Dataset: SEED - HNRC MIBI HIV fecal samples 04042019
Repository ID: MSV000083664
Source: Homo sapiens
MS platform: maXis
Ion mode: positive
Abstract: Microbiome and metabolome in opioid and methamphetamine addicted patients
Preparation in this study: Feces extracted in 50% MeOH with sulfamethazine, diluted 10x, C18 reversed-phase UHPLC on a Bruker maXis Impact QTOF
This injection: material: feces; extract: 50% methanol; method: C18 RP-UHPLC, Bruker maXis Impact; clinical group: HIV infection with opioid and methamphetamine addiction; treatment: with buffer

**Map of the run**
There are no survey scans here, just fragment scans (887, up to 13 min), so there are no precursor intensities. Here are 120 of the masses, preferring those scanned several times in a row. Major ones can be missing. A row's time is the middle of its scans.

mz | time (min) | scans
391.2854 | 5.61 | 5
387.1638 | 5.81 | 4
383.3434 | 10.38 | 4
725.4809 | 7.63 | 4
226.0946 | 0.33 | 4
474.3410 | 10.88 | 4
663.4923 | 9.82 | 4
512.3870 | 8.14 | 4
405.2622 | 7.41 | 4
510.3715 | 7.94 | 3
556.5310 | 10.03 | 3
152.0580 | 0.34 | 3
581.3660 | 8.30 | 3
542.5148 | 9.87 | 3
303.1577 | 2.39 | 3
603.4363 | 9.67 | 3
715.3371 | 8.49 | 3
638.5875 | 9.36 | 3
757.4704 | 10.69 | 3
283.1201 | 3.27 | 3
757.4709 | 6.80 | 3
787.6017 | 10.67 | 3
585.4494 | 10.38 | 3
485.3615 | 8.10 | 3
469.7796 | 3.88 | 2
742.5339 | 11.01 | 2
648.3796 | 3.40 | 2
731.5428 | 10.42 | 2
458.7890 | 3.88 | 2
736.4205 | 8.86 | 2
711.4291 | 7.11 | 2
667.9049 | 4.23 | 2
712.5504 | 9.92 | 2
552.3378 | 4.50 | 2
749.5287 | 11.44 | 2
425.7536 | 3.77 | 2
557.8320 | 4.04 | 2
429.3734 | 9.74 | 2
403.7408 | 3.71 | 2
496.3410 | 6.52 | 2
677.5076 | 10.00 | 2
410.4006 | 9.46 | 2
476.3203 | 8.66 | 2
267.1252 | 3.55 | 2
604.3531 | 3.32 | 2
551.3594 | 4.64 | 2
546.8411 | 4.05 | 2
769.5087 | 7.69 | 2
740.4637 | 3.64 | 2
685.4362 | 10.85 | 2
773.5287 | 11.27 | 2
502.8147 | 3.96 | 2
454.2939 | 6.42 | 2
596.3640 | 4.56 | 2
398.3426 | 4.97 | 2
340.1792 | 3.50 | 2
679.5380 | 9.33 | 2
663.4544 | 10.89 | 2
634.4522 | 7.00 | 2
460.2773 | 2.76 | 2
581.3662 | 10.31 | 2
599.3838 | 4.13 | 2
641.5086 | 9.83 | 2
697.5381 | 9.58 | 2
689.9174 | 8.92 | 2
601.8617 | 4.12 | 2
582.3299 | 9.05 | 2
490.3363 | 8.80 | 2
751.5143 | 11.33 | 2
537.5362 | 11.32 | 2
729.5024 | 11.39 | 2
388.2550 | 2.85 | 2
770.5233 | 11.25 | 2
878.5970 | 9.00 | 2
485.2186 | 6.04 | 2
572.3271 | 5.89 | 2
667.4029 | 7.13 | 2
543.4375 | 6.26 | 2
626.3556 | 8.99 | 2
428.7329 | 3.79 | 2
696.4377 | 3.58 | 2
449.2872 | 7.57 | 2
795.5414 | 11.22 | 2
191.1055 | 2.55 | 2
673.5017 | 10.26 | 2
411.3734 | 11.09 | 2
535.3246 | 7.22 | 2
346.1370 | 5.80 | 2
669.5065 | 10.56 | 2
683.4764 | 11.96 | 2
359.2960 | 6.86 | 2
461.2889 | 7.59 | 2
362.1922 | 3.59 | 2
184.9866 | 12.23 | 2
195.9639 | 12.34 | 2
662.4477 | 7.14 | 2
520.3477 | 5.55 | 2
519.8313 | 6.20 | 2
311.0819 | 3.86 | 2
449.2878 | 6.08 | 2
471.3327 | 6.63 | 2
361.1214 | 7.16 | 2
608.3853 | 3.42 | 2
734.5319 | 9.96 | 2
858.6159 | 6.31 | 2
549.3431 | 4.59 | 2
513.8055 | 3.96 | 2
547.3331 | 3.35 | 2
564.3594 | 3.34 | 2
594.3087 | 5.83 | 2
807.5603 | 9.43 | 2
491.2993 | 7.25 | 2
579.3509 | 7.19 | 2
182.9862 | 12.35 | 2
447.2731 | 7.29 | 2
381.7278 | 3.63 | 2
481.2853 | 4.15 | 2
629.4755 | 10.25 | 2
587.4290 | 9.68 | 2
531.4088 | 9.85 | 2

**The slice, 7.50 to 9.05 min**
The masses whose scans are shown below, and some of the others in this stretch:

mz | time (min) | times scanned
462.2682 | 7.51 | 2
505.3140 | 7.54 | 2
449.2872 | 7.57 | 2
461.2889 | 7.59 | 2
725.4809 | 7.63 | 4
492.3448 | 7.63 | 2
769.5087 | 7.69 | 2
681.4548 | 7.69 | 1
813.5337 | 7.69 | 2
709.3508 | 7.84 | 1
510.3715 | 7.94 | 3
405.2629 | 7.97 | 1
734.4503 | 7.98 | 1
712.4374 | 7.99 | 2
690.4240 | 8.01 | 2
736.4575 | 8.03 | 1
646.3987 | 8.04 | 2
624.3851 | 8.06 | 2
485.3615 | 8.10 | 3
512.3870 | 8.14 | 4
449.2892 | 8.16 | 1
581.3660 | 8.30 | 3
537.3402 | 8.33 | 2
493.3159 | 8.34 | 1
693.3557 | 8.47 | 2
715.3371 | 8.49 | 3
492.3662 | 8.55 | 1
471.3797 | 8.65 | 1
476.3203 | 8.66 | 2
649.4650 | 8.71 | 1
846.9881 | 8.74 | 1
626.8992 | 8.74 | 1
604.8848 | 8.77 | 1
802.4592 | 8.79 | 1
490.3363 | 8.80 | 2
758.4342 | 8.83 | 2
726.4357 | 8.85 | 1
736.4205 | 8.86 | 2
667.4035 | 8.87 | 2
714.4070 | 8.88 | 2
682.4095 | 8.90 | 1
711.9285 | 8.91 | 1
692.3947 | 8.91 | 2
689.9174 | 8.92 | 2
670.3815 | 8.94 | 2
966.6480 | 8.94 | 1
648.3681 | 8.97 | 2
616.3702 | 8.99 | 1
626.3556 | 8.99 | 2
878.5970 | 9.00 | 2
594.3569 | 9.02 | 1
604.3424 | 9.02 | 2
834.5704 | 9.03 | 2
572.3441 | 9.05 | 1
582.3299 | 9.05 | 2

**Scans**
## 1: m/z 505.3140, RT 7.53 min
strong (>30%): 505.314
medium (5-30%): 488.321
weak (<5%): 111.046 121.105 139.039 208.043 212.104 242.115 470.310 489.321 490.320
Best ion formula, uncertain: C27H46NaO7+. Another ion of the same compound would help confirm this.

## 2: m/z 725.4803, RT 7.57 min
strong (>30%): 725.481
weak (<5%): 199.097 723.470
Best ion formula, uncertain: C38H70NaO11+. Another ion of the same compound would help confirm this. (p = 0.61)

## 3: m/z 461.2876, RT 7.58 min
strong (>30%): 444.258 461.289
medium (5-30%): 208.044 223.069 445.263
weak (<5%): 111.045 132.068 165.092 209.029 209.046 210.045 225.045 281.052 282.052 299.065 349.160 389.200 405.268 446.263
Reads as siloxane background ion. This scan alone may not settle the call. (p = 0.91)

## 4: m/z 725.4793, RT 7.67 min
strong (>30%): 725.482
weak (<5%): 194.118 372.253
Best ion formula, uncertain: C38H70NaO11+. Another ion of the same compound would help confirm this.

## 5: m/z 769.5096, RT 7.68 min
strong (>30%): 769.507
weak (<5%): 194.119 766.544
Best ion formula, uncertain: C40H74NaO12+. Another ion of the same compound would help confirm this.

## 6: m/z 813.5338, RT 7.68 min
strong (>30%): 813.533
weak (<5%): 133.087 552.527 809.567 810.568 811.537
Best ion formula, uncertain: C42H78NaO13+. Another ion of the same compound would help confirm this.

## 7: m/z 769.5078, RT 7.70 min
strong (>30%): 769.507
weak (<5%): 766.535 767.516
The ion is C40H74NaO12+. Another ion of the same compound would help confirm this.

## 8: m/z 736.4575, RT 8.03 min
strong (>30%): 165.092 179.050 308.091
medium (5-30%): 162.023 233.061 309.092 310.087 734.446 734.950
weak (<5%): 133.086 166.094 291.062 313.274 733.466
Likely formula C39H65N3O8S ([M+H]+, ion C39H66N3O8S+). (p = 0.89).
Assigned peaks: 165.092 = C10H13O2+ | 162.023 = C5H8NO3S+

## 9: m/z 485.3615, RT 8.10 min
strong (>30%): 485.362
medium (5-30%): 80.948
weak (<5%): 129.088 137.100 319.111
The ion is C29H50NaO4+. Another ion of the same compound would help confirm this.

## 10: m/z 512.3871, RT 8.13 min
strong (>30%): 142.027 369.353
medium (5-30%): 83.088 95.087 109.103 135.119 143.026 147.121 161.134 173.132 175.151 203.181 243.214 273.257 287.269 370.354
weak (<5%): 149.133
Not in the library, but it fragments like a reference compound (CC(C)CCCC(C)C1CCC2C3CC=C4CC(OP(=O)(O)OCCN)CCC4(C)C3CCC12C) offset by +2.0157 = +H2. (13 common, 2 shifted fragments) That gives C29H54NO4P ([M+H]+). The link is tentative.
Assigned peaks: 369.353 = C27H45+ | 243.214 = C18H27+ | 203.181 = C15H23+ | 175.151 = C13H19+ | 161.134 = C12H17+ | 149.133 = C11H17+ | 142.027 = C2H9NO4P+ | 109.103 = C8H13+ | 95.087 = C7H11+

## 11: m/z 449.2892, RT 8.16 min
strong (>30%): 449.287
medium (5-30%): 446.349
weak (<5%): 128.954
Best ion formula, uncertain: C24H42NaO6+. Another ion of the same compound would help confirm this.

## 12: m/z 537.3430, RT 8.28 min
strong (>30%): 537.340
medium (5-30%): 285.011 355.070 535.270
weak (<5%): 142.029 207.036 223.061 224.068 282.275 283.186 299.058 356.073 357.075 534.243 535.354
Best ion formula, uncertain: C28H50NaO8+. Another ion of the same compound would help confirm this.

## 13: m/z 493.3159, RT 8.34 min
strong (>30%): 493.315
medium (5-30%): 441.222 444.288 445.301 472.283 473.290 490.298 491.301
Best ion formula, uncertain: C26H46NaO7+. Another ion of the same compound would help confirm this.

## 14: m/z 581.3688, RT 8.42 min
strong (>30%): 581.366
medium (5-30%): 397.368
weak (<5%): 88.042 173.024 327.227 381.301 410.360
Likely formula C30H54O9 ([M+Na]+, ion C30H54NaO9+). Another ion of the same compound would help confirm this. (p = 0.73).
Assigned peaks: 581.366 = C30H54NaO9+ (precursor) | 410.360 = C29H46O+• | 397.368 = C25H49O3+ (loss of C5H5NaO6)

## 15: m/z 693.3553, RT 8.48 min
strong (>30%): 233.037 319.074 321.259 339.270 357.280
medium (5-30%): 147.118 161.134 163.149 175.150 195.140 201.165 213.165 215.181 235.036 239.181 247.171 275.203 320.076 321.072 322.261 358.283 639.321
Likely formula C41H53ClO7 ([M+H]+, ion C41H54ClO7+). (p = 0.86).
Assigned peaks: 357.280 = C24H37O2+ | 339.270 = C24H35O+ | 319.074 = C17H16ClO4+ | 275.203 = C18H27O2+ | 247.171 = C16H23O2+ | 239.181 = C18H23+ | 233.037 = C13H10ClO2+ | 215.181 = C16H23+ | 213.165 = C16H21+ | 201.165 = C15H21+ | 195.140 = C12H19O2+ | 175.150 = C13H19+ | 163.149 = C12H19+ | 161.134 = C12H17+ | 147.118 = C11H15+
Ranked candidates for C41H53ClO7 [M+H]+: CC(CCC(=O)O)C1CCC2C3C(O)CC4CC(OC(=O)C(C)(C)Oc5ccc(C(=O)c6ccc(Cl)cc6)cc5)CCC4(C)C3CCC12C (in silico), p=0.19 | other, p=0.81

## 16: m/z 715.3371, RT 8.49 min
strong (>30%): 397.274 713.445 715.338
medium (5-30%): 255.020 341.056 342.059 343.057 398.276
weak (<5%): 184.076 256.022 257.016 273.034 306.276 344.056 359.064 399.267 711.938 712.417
Comes out with scan 15, and the two masses fit one molecule, C41H53ClO7, as [M+H]+ there and [M+Na]+ here. That would make the ion C41H53ClNaO7+.
Assigned peaks: 715.338 = C41H53ClNaO7+ (precursor) | 341.056 = C17H15ClNaO4+ | 255.020 = C13H9ClNaO2+

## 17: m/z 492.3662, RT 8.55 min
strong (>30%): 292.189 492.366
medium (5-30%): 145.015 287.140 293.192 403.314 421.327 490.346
Likely formula C27H51NO5 ([M+Na]+, ion C27H51NNaO5+). (p = 0.77). Likely class: Carboxylic acids and derivatives.
Assigned peaks: 492.366 = C27H51NNaO5+ (precursor) | 292.189 = C15H27NNaO3+ | 145.015 = C5H5O5+

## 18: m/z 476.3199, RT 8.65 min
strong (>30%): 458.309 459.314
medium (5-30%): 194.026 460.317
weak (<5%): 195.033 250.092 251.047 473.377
Best ion formula, uncertain: C28H46NO3S+. (p = 0.53).
Assigned peaks: 458.309 = C28H44NO2S+ (loss of H2O) | 250.092 = C13H16NO2S+

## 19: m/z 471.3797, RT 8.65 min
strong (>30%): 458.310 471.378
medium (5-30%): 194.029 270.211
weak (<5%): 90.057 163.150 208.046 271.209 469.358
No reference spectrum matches. No confident formula. Fragments with one fitting formula: 163.150 C12H19+, 90.057 C3H8NO2+.

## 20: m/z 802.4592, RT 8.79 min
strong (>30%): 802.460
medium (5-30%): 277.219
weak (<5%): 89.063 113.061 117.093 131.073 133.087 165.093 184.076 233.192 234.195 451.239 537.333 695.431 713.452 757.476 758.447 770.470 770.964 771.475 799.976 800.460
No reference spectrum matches. No confident formula. Fragments with one fitting formula: 117.093 C6H13O2+, 113.061 C6H9O2+.

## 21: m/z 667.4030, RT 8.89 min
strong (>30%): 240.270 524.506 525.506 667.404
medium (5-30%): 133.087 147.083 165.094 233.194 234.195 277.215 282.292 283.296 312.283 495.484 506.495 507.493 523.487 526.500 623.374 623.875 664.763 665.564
Best ion formula, uncertain: C34H60NaO11+. Another ion of the same compound would help confirm this.

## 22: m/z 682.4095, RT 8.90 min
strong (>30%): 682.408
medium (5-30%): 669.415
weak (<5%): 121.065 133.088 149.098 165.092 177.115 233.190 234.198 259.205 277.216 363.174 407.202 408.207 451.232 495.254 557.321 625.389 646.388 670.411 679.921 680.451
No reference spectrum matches. No confident formula. Mass differences fit 2 H2O to 646.388. Fragments with one fitting formula: 149.098 C10H13O+.

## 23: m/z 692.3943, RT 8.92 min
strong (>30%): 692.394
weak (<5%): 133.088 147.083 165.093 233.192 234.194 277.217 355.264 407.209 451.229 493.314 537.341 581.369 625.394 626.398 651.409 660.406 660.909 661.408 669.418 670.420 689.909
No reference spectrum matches. No confident formula.

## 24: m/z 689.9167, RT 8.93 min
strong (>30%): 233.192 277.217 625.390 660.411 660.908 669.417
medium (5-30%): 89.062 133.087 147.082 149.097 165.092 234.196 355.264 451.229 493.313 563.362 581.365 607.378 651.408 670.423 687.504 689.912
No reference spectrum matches. No confident formula. Fragments with one fitting formula: 89.062 C4H9O2+.

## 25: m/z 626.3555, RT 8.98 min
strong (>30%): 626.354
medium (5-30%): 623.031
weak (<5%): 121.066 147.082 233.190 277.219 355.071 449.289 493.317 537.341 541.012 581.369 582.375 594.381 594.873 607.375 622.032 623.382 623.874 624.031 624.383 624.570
Best ion formula, uncertain: C32H52NO11+. This scan alone may not settle the call.

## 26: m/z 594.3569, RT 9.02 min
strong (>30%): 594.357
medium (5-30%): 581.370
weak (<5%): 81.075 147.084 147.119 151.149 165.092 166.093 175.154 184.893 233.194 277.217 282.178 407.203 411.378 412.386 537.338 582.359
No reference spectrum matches. No confident formula. Fragments with one fitting formula: 151.149 C11H19+, 147.119 C11H15+.

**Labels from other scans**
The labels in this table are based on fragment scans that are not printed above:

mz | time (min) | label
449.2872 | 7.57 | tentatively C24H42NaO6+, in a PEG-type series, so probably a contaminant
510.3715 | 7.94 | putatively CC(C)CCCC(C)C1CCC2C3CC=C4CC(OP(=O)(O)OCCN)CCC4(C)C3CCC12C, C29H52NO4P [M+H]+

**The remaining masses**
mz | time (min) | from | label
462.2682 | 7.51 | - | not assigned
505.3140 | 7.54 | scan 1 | tentatively C27H46NaO7+
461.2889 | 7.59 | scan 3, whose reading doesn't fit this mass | not assigned
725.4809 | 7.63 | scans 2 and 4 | tentatively C38H70NaO11+
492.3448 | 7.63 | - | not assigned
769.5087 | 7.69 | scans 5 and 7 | tentatively C40H74NaO12+
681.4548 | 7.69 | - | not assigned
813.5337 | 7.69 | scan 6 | tentatively C42H78NaO13+
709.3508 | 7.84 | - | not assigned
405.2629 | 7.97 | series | probably a PEG-type polymer or detergent, in a series 44.026 Da apart in neutral mass
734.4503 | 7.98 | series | probably a PEG-type polymer or detergent, in a series 44.026 Da apart in neutral mass
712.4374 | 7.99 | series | probably a PEG-type polymer or detergent, in a series 44.026 Da apart in neutral mass
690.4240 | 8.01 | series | probably a PEG-type polymer or detergent, in a series 44.026 Da apart in neutral mass
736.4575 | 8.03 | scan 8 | probably C39H65N3O8S [M+H]+
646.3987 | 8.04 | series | probably a PEG-type polymer or detergent, in a series 44.026 Da apart in neutral mass
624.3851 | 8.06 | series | probably a PEG-type polymer or detergent, in a series 44.026 Da apart in neutral mass
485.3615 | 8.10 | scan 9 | probably C29H50NaO4+
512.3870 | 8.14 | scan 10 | probably C29H54NO4P [M+H]+
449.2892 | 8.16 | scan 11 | tentatively C24H42NaO6+, in a PEG-type series, so probably a contaminant
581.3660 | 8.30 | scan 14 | probably C30H54O9 [M+Na]+, in a PEG-type series, so probably a contaminant
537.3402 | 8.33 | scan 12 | tentatively C28H50NaO8+, in a PEG-type series, so probably a contaminant
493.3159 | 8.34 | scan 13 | tentatively C26H46NaO7+, in a PEG-type series, so probably a contaminant
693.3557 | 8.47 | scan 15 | probably C41H53ClO7 [M+H]+
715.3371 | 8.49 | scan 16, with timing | probably [M+Na]+ of the molecule that gives 693.3557 (C41H53ClO7)
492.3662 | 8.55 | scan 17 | probably C27H51NO5 [M+Na]+
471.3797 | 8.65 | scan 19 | not assigned
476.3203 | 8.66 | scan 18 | tentatively C28H46NO3S+
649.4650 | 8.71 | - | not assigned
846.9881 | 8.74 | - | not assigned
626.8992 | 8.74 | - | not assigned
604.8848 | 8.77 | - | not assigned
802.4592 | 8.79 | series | probably a PEG-type polymer or detergent, in a series 44.026 Da apart in neutral mass
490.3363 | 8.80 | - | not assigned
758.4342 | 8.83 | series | probably a PEG-type polymer or detergent, in a series 44.026 Da apart in neutral mass
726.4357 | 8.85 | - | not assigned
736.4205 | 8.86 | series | probably a PEG-type polymer or detergent, in a series 44.026 Da apart in neutral mass
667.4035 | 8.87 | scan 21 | tentatively C34H60NaO11+
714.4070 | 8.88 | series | probably a PEG-type polymer or detergent, in a series 44.026 Da apart in neutral mass
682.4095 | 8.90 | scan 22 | not assigned
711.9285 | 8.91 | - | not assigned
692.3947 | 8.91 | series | probably a PEG-type polymer or detergent, in a series 44.026 Da apart in neutral mass
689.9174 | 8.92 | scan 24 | not assigned
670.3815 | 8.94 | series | probably a PEG-type polymer or detergent, in a series 44.026 Da apart in neutral mass
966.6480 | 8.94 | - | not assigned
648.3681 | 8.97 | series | probably a PEG-type polymer or detergent, in a series 44.026 Da apart in neutral mass
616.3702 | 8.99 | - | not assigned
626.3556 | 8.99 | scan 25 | tentatively C32H52NO11+, in a PEG-type series, so probably a contaminant
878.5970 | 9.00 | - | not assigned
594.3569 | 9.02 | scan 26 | not assigned
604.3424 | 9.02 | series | probably a PEG-type polymer or detergent, in a series 44.026 Da apart in neutral mass
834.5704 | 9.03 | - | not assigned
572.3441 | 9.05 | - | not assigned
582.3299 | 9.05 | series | probably a PEG-type polymer or detergent, in a series 44.026 Da apart in neutral mass

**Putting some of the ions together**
- At 8.47 min, 2 masses probably come from one molecule, C41H53ClO7: 693.3557 [M+H]+ and 715.3371 [M+Na]+.